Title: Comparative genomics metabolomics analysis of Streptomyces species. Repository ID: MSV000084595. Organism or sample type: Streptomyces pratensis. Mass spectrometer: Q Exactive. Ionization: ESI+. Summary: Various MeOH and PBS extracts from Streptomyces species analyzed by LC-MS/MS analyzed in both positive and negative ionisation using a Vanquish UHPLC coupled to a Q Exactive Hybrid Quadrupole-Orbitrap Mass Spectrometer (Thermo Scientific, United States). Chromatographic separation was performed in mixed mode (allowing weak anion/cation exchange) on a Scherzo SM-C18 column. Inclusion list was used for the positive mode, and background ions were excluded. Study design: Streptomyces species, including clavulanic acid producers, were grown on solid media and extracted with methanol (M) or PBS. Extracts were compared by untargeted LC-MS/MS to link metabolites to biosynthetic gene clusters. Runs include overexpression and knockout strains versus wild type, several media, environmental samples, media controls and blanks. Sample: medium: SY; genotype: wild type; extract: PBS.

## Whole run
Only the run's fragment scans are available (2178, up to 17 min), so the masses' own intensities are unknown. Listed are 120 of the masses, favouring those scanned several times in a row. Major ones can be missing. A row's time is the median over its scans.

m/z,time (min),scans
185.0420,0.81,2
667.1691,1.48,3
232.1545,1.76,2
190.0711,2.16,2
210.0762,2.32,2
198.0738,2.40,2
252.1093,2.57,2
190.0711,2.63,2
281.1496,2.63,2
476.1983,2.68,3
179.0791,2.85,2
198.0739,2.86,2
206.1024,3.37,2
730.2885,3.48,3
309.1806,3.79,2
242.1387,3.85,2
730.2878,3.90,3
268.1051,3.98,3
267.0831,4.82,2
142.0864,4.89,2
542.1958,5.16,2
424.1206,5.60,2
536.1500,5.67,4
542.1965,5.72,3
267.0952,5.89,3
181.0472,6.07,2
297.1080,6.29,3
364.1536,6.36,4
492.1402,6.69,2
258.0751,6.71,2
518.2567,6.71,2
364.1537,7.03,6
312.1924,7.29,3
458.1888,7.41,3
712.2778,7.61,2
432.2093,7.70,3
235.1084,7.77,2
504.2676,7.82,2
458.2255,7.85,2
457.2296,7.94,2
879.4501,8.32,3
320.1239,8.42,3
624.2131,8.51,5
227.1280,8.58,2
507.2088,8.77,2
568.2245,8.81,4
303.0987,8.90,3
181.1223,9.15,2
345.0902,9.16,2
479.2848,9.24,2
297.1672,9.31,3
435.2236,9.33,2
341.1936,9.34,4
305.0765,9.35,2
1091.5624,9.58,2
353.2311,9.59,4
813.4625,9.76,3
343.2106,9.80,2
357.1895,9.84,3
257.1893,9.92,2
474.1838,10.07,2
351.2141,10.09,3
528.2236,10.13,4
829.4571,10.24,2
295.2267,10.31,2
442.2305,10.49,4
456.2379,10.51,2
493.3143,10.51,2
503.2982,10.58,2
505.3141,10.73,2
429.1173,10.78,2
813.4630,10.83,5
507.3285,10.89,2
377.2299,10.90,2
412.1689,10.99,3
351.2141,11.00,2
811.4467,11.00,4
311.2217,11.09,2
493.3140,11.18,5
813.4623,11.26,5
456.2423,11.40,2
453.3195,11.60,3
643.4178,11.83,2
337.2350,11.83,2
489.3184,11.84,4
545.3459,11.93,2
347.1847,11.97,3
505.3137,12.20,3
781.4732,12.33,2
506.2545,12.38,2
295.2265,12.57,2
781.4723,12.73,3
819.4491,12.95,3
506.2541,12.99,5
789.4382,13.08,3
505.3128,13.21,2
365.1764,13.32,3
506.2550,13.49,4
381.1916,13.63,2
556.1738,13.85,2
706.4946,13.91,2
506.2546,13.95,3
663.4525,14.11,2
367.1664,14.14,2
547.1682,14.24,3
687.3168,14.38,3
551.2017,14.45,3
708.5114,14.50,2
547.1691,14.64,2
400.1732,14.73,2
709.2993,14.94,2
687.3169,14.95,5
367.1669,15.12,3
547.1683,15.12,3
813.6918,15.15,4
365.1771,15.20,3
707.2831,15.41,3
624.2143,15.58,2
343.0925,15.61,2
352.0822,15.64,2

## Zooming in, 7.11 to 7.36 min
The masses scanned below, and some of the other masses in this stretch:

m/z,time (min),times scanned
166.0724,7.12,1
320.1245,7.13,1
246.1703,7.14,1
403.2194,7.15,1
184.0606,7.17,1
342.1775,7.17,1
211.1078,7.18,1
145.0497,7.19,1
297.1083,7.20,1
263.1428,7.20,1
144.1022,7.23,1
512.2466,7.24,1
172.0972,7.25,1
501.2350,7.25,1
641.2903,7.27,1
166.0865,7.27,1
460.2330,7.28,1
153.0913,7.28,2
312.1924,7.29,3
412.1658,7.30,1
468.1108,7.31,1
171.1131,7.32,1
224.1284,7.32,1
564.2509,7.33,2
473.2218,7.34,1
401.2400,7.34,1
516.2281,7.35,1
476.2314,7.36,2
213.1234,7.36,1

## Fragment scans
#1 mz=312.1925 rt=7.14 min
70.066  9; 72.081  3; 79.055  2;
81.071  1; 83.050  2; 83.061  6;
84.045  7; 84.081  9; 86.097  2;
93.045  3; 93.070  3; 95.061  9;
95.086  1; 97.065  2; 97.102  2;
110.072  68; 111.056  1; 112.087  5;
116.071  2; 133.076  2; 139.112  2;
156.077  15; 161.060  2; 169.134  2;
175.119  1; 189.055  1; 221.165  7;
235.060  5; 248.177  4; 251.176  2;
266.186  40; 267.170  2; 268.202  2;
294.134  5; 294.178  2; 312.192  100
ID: Level 3: related to the [M+H]+ ion of a known compound, CCCCCCCCC(=O)NC(Cc1c[nH]cn1)C(=O)O, with +O (+15.9949 Da). Likely C15H25N3O4, observed as [M+H]+. Reads as an extra oxygen (hydroxylated or oxidized form). The link is tentative.
Assigned peaks:
70.066 = C4H8N+
72.081 = C4H10N+
81.071 = C6H9+
83.061 = C4H7N2+
84.045 = C4H6NO+
84.081 = C5H10N+
86.097 = C5H12N+
93.045 = C5H5N2+
95.061 = C5H7N2+
110.072 = C5H8N3+
111.056 = C5H7N2O+
112.087 = C5H10N3+
116.071 = C5H10NO2+
139.112 = C9H15O+
156.077 = C6H10N3O2+
248.177 = C14H22N3O+
251.176 = C14H23N2O2+
266.186 = C14H24N3O2+
268.202 = C14H26N3O2+
312.192 = precursor

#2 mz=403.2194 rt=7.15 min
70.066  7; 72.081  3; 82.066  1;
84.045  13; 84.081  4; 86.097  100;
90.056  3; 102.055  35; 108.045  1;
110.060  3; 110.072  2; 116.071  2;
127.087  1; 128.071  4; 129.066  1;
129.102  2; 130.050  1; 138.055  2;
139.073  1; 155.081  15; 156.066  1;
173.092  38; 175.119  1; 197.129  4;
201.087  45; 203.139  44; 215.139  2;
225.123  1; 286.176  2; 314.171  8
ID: Ion C17H31N4O7+, likely [M+H]+ of C17H30N4O7; structure open.
Assigned peaks:
70.066 = C4H8N+
84.045 = C4H6NO+
84.081 = C5H10N+
86.097 = C5H12N+
102.055 = C4H8NO2+
128.071 = C6H10NO2+
155.081 = C7H11N2O2+
173.092 = C7H13N2O3+
201.087 = C8H13N2O4+
203.139 = C9H19N2O3+
314.171 = C14H24N3O5+

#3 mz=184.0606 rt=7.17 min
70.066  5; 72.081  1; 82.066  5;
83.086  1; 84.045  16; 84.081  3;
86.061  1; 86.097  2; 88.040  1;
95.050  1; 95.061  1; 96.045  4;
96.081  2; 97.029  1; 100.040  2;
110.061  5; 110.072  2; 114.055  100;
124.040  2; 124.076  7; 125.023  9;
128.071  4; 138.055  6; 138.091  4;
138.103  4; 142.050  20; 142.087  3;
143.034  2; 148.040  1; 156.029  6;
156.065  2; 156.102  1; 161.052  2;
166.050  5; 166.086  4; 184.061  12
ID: Ion formula C8H10NO4+; adduct and structure open. Class: Carboxylic acids and derivatives.
Assigned peaks:
70.066 = C4H8N+
82.066 = C5H8N+
84.045 = C4H6NO+
110.061 = C6H8NO+
114.055 = C5H8NO2+
125.023 = C6H5O3+
128.071 = C6H10NO2+
138.055 = C7H8NO2+
142.050 = C6H8NO3+
156.029 = C6H6NO4+
166.050 = C8H8NO3+
184.061 = precursor
Candidates, with the chance of each:
1-(2-carboxyethyl)-5-oxopyrrolidine-2-carboxylic acid, O=C(O)CCN1C(=O)CCC1C(=O)O as [M+H-H2O]+ (0.53)
2-(1-carboxyethylamino)pentanedioic acid, CC(NC(CCC(=O)O)C(=O)O)C(=O)O as [M+H-2H2O]+ (0.04)
other (0.43)

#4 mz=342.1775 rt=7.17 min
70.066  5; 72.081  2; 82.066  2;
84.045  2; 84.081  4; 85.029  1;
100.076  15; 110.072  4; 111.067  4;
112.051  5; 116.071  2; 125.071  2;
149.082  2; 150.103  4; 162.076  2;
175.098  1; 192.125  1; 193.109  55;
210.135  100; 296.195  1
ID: Precursor loses C5H8O4 to 210.135. Tentative formulas, best first: C14H24N5O5+, score 0.53. Top candidate: [M+H]+ of C14H23N5O5. Under C14H24N5O5+: peaks explained: 193.109 C9H13N4O+, 112.051 C4H6N3O+, 110.072 C5H8N3+, 100.076 C5H10NO+, 70.066 C4H8N+.

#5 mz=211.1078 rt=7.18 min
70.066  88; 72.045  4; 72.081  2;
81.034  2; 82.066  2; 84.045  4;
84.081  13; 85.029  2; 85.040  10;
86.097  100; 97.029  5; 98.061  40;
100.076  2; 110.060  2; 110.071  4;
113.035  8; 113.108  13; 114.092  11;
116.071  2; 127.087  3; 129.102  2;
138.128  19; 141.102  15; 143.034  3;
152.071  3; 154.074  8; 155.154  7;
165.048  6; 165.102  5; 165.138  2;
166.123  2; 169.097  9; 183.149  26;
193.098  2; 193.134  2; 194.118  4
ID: Ion C10H15N2O3+, likely [M+H]+ of C10H14N2O3; structure open. Class: Carboxylic acids and derivatives.
Assigned peaks:
70.066 = C4H8N+
84.045 = C4H6NO+
84.081 = C5H10N+
85.040 = C3H5N2O+
86.097 = C5H12N+
97.029 = C5H5O2+
98.061 = C5H8NO+
113.035 = C4H5N2O2+
113.108 = C6H13N2+
114.092 = C6H12NO+
141.102 = C7H13N2O+
165.102 = C9H13N2O+
169.097 = C8H13N2O2+
Candidates for C10H14N2O3 [M+H]+, with the chance of each:
Cyclic-Pro-hyp, O=C1C2CC(O)CN2C(=O)C2CCCN12 (0.24)
other (0.76)

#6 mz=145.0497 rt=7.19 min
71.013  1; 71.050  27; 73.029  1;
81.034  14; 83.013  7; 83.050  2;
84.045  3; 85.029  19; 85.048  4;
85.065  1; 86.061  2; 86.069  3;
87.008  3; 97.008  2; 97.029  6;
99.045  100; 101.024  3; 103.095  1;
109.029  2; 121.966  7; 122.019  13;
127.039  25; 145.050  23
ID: Ion formula C6H9O4+; adduct and structure open.
Assigned peaks:
71.050 = C4H7O+
81.034 = C5H5O+
83.013 = C4H3O2+
85.029 = C4H5O2+
97.029 = C5H5O2+
99.045 = C5H7O2+
127.039 = C6H7O3+
145.050 = precursor

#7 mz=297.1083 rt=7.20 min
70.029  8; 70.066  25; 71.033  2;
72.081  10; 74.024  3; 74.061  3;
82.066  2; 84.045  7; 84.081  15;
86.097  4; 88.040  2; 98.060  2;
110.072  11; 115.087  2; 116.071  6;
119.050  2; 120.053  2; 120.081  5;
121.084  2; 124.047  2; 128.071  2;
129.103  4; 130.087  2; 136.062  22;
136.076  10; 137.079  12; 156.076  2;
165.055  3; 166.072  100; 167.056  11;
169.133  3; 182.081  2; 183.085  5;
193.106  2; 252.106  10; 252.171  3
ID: Low-mass fragments fit 167.056 C6H7N4O2+, 166.072 C6H8N5O+, 136.076 C8H10NO+, 136.062 C5H6N5+, 116.071 C5H10NO2+, 110.072 C5H8N3+, 84.081 C5H10N+, 84.045 C4H6NO+, 72.081 C4H10N+, 70.066 C4H8N+, 70.029 C3H4NO+. Possible markers: 136.062 (protonated adenine), 70.066 (proline immonium).

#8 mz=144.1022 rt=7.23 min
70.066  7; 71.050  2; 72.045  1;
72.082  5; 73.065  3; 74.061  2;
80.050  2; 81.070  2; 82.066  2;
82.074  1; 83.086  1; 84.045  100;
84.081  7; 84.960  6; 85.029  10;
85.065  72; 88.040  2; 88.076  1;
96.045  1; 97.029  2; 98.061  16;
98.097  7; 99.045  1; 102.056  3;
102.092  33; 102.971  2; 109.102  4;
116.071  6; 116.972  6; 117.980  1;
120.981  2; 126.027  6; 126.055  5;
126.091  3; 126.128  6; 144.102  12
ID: Ion formula C7H14NO2+; adduct and structure open.
Assigned peaks:
70.066 = C4H8N+
72.082 = C4H10N+
84.045 = C4H6NO+
84.081 = C5H10N+
85.029 = C4H5O2+
85.065 = C5H9O+
98.061 = C5H8NO+
98.097 = C6H12N+
102.092 = C5H12NO+
116.071 = C5H10NO2+
144.102 = precursor

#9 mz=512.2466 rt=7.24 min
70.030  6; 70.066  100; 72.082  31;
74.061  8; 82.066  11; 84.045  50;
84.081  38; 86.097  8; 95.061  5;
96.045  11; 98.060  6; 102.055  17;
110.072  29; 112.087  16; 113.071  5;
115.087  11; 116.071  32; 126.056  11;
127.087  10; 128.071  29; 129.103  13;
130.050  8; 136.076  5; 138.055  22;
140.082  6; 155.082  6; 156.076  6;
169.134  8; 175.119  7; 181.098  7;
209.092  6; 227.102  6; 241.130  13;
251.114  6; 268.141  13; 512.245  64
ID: Low-mass fragments fit 169.134 C9H17N2O+, 155.082 C7H11N2O2+, 140.082 C6H10N3O+, 138.055 C7H8NO2+, 136.076 C8H10NO+, 130.050 C5H8NO3+, 129.103 C6H13N2O+, 128.071 C6H10NO2+, 127.087 C6H11N2O+, 126.056 C6H8NO2+, 116.071 C5H10NO2+, 115.087 C5H11N2O+, 113.071 C5H9N2O+, 112.087 C5H10N3+, 110.072 C5H8N3+, 102.055 C4H8NO2+, 98.060 C5H8NO+, 96.045 C5H6NO+, 95.061 C5H7N2+, 86.097 C5H12N+, 84.081 C5H10N+, 84.045 C4H6NO+, 74.061 C3H8NO+. Possible markers: 110.072 (histidine immonium), 84.081 (lysine or pipecolate immonium), 84.045 (glutamate or glutamine fragment).

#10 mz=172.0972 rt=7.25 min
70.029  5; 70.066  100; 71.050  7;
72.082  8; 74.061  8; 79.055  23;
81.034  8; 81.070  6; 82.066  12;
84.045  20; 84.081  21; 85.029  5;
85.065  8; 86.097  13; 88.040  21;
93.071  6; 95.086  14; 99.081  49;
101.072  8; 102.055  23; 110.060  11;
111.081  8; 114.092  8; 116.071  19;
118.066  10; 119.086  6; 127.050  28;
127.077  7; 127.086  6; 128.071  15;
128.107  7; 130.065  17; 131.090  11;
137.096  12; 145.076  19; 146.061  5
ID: Ion C8H14NO3+, likely [M+H]+ of C8H13NO3; structure open.
Assigned peaks:
70.029 = C3H4NO+
70.066 = C4H8N+
71.050 = C4H7O+
72.082 = C4H10N+
74.061 = C3H8NO+
79.055 = C6H7+
81.034 = C5H5O+
81.070 = C6H9+
82.066 = C5H8N+
84.045 = C4H6NO+
84.081 = C5H10N+
85.029 = C4H5O2+
85.065 = C5H9O+
86.097 = C5H12N+
88.040 = C3H6NO2+
93.071 = C7H9+
95.086 = C7H11+
99.081 = C6H11O+
102.055 = C4H8NO2+
110.060 = C6H8NO+
111.081 = C7H11O+
114.092 = C6H12NO+
116.071 = C5H10NO2+
118.066 = C8H8N+
128.071 = C6H10NO2+
128.107 = C7H14NO+

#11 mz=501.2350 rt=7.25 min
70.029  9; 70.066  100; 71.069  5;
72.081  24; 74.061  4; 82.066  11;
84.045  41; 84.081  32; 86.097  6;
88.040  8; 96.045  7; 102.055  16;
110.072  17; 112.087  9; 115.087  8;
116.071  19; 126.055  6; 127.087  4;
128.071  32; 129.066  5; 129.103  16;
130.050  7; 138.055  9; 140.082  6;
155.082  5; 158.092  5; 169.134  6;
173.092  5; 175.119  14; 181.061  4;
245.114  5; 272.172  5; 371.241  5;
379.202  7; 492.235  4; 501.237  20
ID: Low-mass fragments fit 169.134 C9H17N2O+, 140.082 C6H10N3O+, 138.055 C7H8NO2+, 130.050 C5H8NO3+, 129.103 C6H13N2O+, 128.071 C6H10NO2+, 126.055 C6H8NO2+, 116.071 C5H10NO2+, 115.087 C5H11N2O+, 112.087 C5H10N3+, 110.072 C5H8N3+, 102.055 C4H8NO2+, 96.045 C5H6NO+, 88.040 C3H6NO2+, 86.097 C5H12N+, 84.081 C5H10N+, 84.045 C4H6NO+, 82.066 C5H8N+, 72.081 C4H10N+. Possible markers: 110.072 (histidine immonium), 84.081 (lysine or pipecolate immonium), 84.045 (glutamate or glutamine fragment).

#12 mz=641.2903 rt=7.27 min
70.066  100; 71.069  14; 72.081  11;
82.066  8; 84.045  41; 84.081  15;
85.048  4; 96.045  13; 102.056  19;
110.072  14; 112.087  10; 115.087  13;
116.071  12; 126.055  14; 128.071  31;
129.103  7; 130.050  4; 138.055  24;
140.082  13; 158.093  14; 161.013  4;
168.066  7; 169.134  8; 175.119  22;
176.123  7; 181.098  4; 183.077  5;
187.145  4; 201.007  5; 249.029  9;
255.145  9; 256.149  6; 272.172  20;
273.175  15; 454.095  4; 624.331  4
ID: Low-mass fragments fit 169.134 C9H17N2O+, 168.066 C8H10NO3+, 158.093 C6H12N3O2+, 140.082 C6H10N3O+, 138.055 C7H8NO2+, 129.103 C6H13N2O+, 128.071 C6H10NO2+, 126.055 C6H8NO2+, 116.071 C5H10NO2+, 115.087 C5H11N2O+, 112.087 C5H10N3+, 110.072 C5H8N3+, 102.056 C4H8NO2+, 96.045 C5H6NO+, 84.081 C5H10N+, 84.045 C4H6NO+, 82.066 C5H8N+, 72.081 C4H10N+. Possible markers: 84.081 (lysine or pipecolate immonium), 84.045 (glutamate or glutamine fragment).

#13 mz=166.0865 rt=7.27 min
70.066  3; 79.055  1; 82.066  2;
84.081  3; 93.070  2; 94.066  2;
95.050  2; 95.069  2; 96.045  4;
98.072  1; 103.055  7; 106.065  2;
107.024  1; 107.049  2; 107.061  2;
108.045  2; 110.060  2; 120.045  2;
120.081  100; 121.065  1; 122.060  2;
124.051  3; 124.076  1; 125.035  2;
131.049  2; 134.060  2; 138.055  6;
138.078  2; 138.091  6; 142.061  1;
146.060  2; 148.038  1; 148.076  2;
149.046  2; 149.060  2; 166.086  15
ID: Ion formula C9H12NO2+; adduct and structure open.
Assigned peaks:
103.055 = C8H7+
120.081 = C8H10N+
138.055 = C7H8NO2+
138.091 = C8H12NO+
166.086 = precursor

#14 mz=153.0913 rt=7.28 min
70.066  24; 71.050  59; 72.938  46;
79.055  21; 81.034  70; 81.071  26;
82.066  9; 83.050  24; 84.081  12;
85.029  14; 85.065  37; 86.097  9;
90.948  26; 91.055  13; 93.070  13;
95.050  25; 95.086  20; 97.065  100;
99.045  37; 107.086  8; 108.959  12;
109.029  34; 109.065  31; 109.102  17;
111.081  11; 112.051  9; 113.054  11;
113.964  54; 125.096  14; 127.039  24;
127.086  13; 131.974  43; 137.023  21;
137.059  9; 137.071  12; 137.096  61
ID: Precursor loses CO to 125.096, CO2 to 109.102, C2H4O2 to 93.070, C5H8 to 85.029. Low-mass fragments fit 137.096 C9H13O+, 125.096 C8H13O+, 112.051 C4H6N3O+, 111.081 C7H11O+, 109.102 C8H13+, 109.065 C7H9O+, 109.029 C6H5O2+, 107.086 C8H11+, 99.045 C5H7O2+, 97.065 C6H9O+, 95.086 C7H11+, 95.050 C6H7O+, 93.070 C7H9+, 91.055 C7H7+, 85.065 C5H9O+, 85.029 C4H5O2+, 84.081 C5H10N+, 83.050 C5H7O+, 82.066 C5H8N+, 81.071 C6H9+, 81.034 C5H5O+, 79.055 C6H7+, 71.050 C4H7O+.

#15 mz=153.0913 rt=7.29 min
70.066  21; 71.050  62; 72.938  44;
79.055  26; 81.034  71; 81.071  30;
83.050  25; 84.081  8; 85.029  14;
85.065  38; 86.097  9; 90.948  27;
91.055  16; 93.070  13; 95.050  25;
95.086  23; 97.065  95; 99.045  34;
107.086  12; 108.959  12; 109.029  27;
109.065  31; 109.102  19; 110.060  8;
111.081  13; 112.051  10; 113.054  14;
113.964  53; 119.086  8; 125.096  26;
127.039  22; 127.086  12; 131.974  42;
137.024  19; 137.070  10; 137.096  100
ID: Precursor loses CO to 125.096, C2H2O to 111.081, CO2 to 109.102, C5H8 to 85.029. Low-mass fragments fit 137.096 C9H13O+, 125.096 C8H13O+, 119.086 C9H11+, 112.051 C4H6N3O+, 111.081 C7H11O+, 110.060 C6H8NO+, 109.102 C8H13+, 109.065 C7H9O+, 109.029 C6H5O2+, 107.086 C8H11+, 99.045 C5H7O2+, 97.065 C6H9O+, 95.086 C7H11+, 95.050 C6H7O+, 93.070 C7H9+, 91.055 C7H7+, 85.065 C5H9O+, 85.029 C4H5O2+, 84.081 C5H10N+, 83.050 C5H7O+, 81.071 C6H9+, 81.034 C5H5O+, 79.055 C6H7+. Possible markers: 91.055 (benzyl or tropylium).

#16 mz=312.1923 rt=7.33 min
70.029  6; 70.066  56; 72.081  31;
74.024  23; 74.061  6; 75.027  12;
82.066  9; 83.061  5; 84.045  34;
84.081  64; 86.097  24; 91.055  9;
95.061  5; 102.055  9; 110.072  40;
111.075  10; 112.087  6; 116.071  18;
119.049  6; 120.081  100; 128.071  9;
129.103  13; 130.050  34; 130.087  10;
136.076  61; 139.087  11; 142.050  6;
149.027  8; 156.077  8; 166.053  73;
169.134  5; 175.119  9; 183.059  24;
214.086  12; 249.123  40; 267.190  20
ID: Ion C15H26N3O4+, likely [M+H]+ of C15H25N3O4; structure open. Class: Carboxylic acids and derivatives. A better scan would help confirm this.
Assigned peaks:
70.029 = C3H4NO+
70.066 = C4H8N+
72.081 = C4H10N+
74.024 = C2H4NO2+
74.061 = C3H8NO+
82.066 = C5H8N+
83.061 = C4H7N2+
84.045 = C4H6NO+
84.081 = C5H10N+
86.097 = C5H12N+
91.055 = C7H7+
95.061 = C5H7N2+
102.055 = C4H8NO2+
110.072 = C5H8N3+
112.087 = C5H10N3+
116.071 = C5H10NO2+
119.049 = C8H7O+
120.081 = C8H10N+
128.071 = C6H10NO2+
129.103 = C6H13N2O+
130.050 = C5H8NO3+
130.087 = C6H12NO2+
136.076 = C8H10NO+
139.087 = C7H11N2O+
142.050 = C6H8NO3+
156.077 = C6H10N3O2+
166.053 = C11H6N2+•
169.134 = C9H17N2O+
249.123 = C13H17N2O3+
Candidates for C15H25N3O4 [M+H]+, with the chance of each:
Val-pro-pro, CC(C)C(N)C(=O)N1CCCC1C(=O)N1CCCC1C(=O)O (0.06)
Pro-Val-Pro, CC(C)C(NC(=O)C1CCCN1)C(=O)N1CCCC1C(=O)O (0.05)
other (0.89)

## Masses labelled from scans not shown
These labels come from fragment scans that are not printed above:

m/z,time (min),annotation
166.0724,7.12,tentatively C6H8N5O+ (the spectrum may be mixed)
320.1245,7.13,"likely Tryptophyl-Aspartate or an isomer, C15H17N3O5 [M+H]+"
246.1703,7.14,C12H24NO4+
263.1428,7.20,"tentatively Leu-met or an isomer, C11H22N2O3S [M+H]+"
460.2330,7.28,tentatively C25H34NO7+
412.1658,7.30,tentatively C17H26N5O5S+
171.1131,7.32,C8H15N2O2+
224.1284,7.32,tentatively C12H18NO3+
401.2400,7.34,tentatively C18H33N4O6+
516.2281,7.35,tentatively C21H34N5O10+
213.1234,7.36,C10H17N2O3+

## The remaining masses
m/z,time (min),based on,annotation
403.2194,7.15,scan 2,probably C17H30N4O7 [M+H]+
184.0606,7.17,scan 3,C8H10NO4+
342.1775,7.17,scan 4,unassigned
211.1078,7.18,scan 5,probably C10H14N2O3 [M+H]+
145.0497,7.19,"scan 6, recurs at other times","C6H9O4+ (perhaps background, or a peak's tail)"
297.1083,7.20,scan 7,unassigned
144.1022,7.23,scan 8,C7H14NO2+
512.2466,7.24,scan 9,unassigned
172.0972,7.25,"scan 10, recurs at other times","probably C8H13NO3 [M+H]+ (perhaps background, or a peak's tail)"
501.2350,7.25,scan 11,unassigned
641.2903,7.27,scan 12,unassigned
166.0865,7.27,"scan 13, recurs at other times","C9H12NO2+ (perhaps background, or a peak's tail)"
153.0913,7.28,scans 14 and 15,unassigned
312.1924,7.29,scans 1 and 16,probably C15H25N3O4 [M+H]+
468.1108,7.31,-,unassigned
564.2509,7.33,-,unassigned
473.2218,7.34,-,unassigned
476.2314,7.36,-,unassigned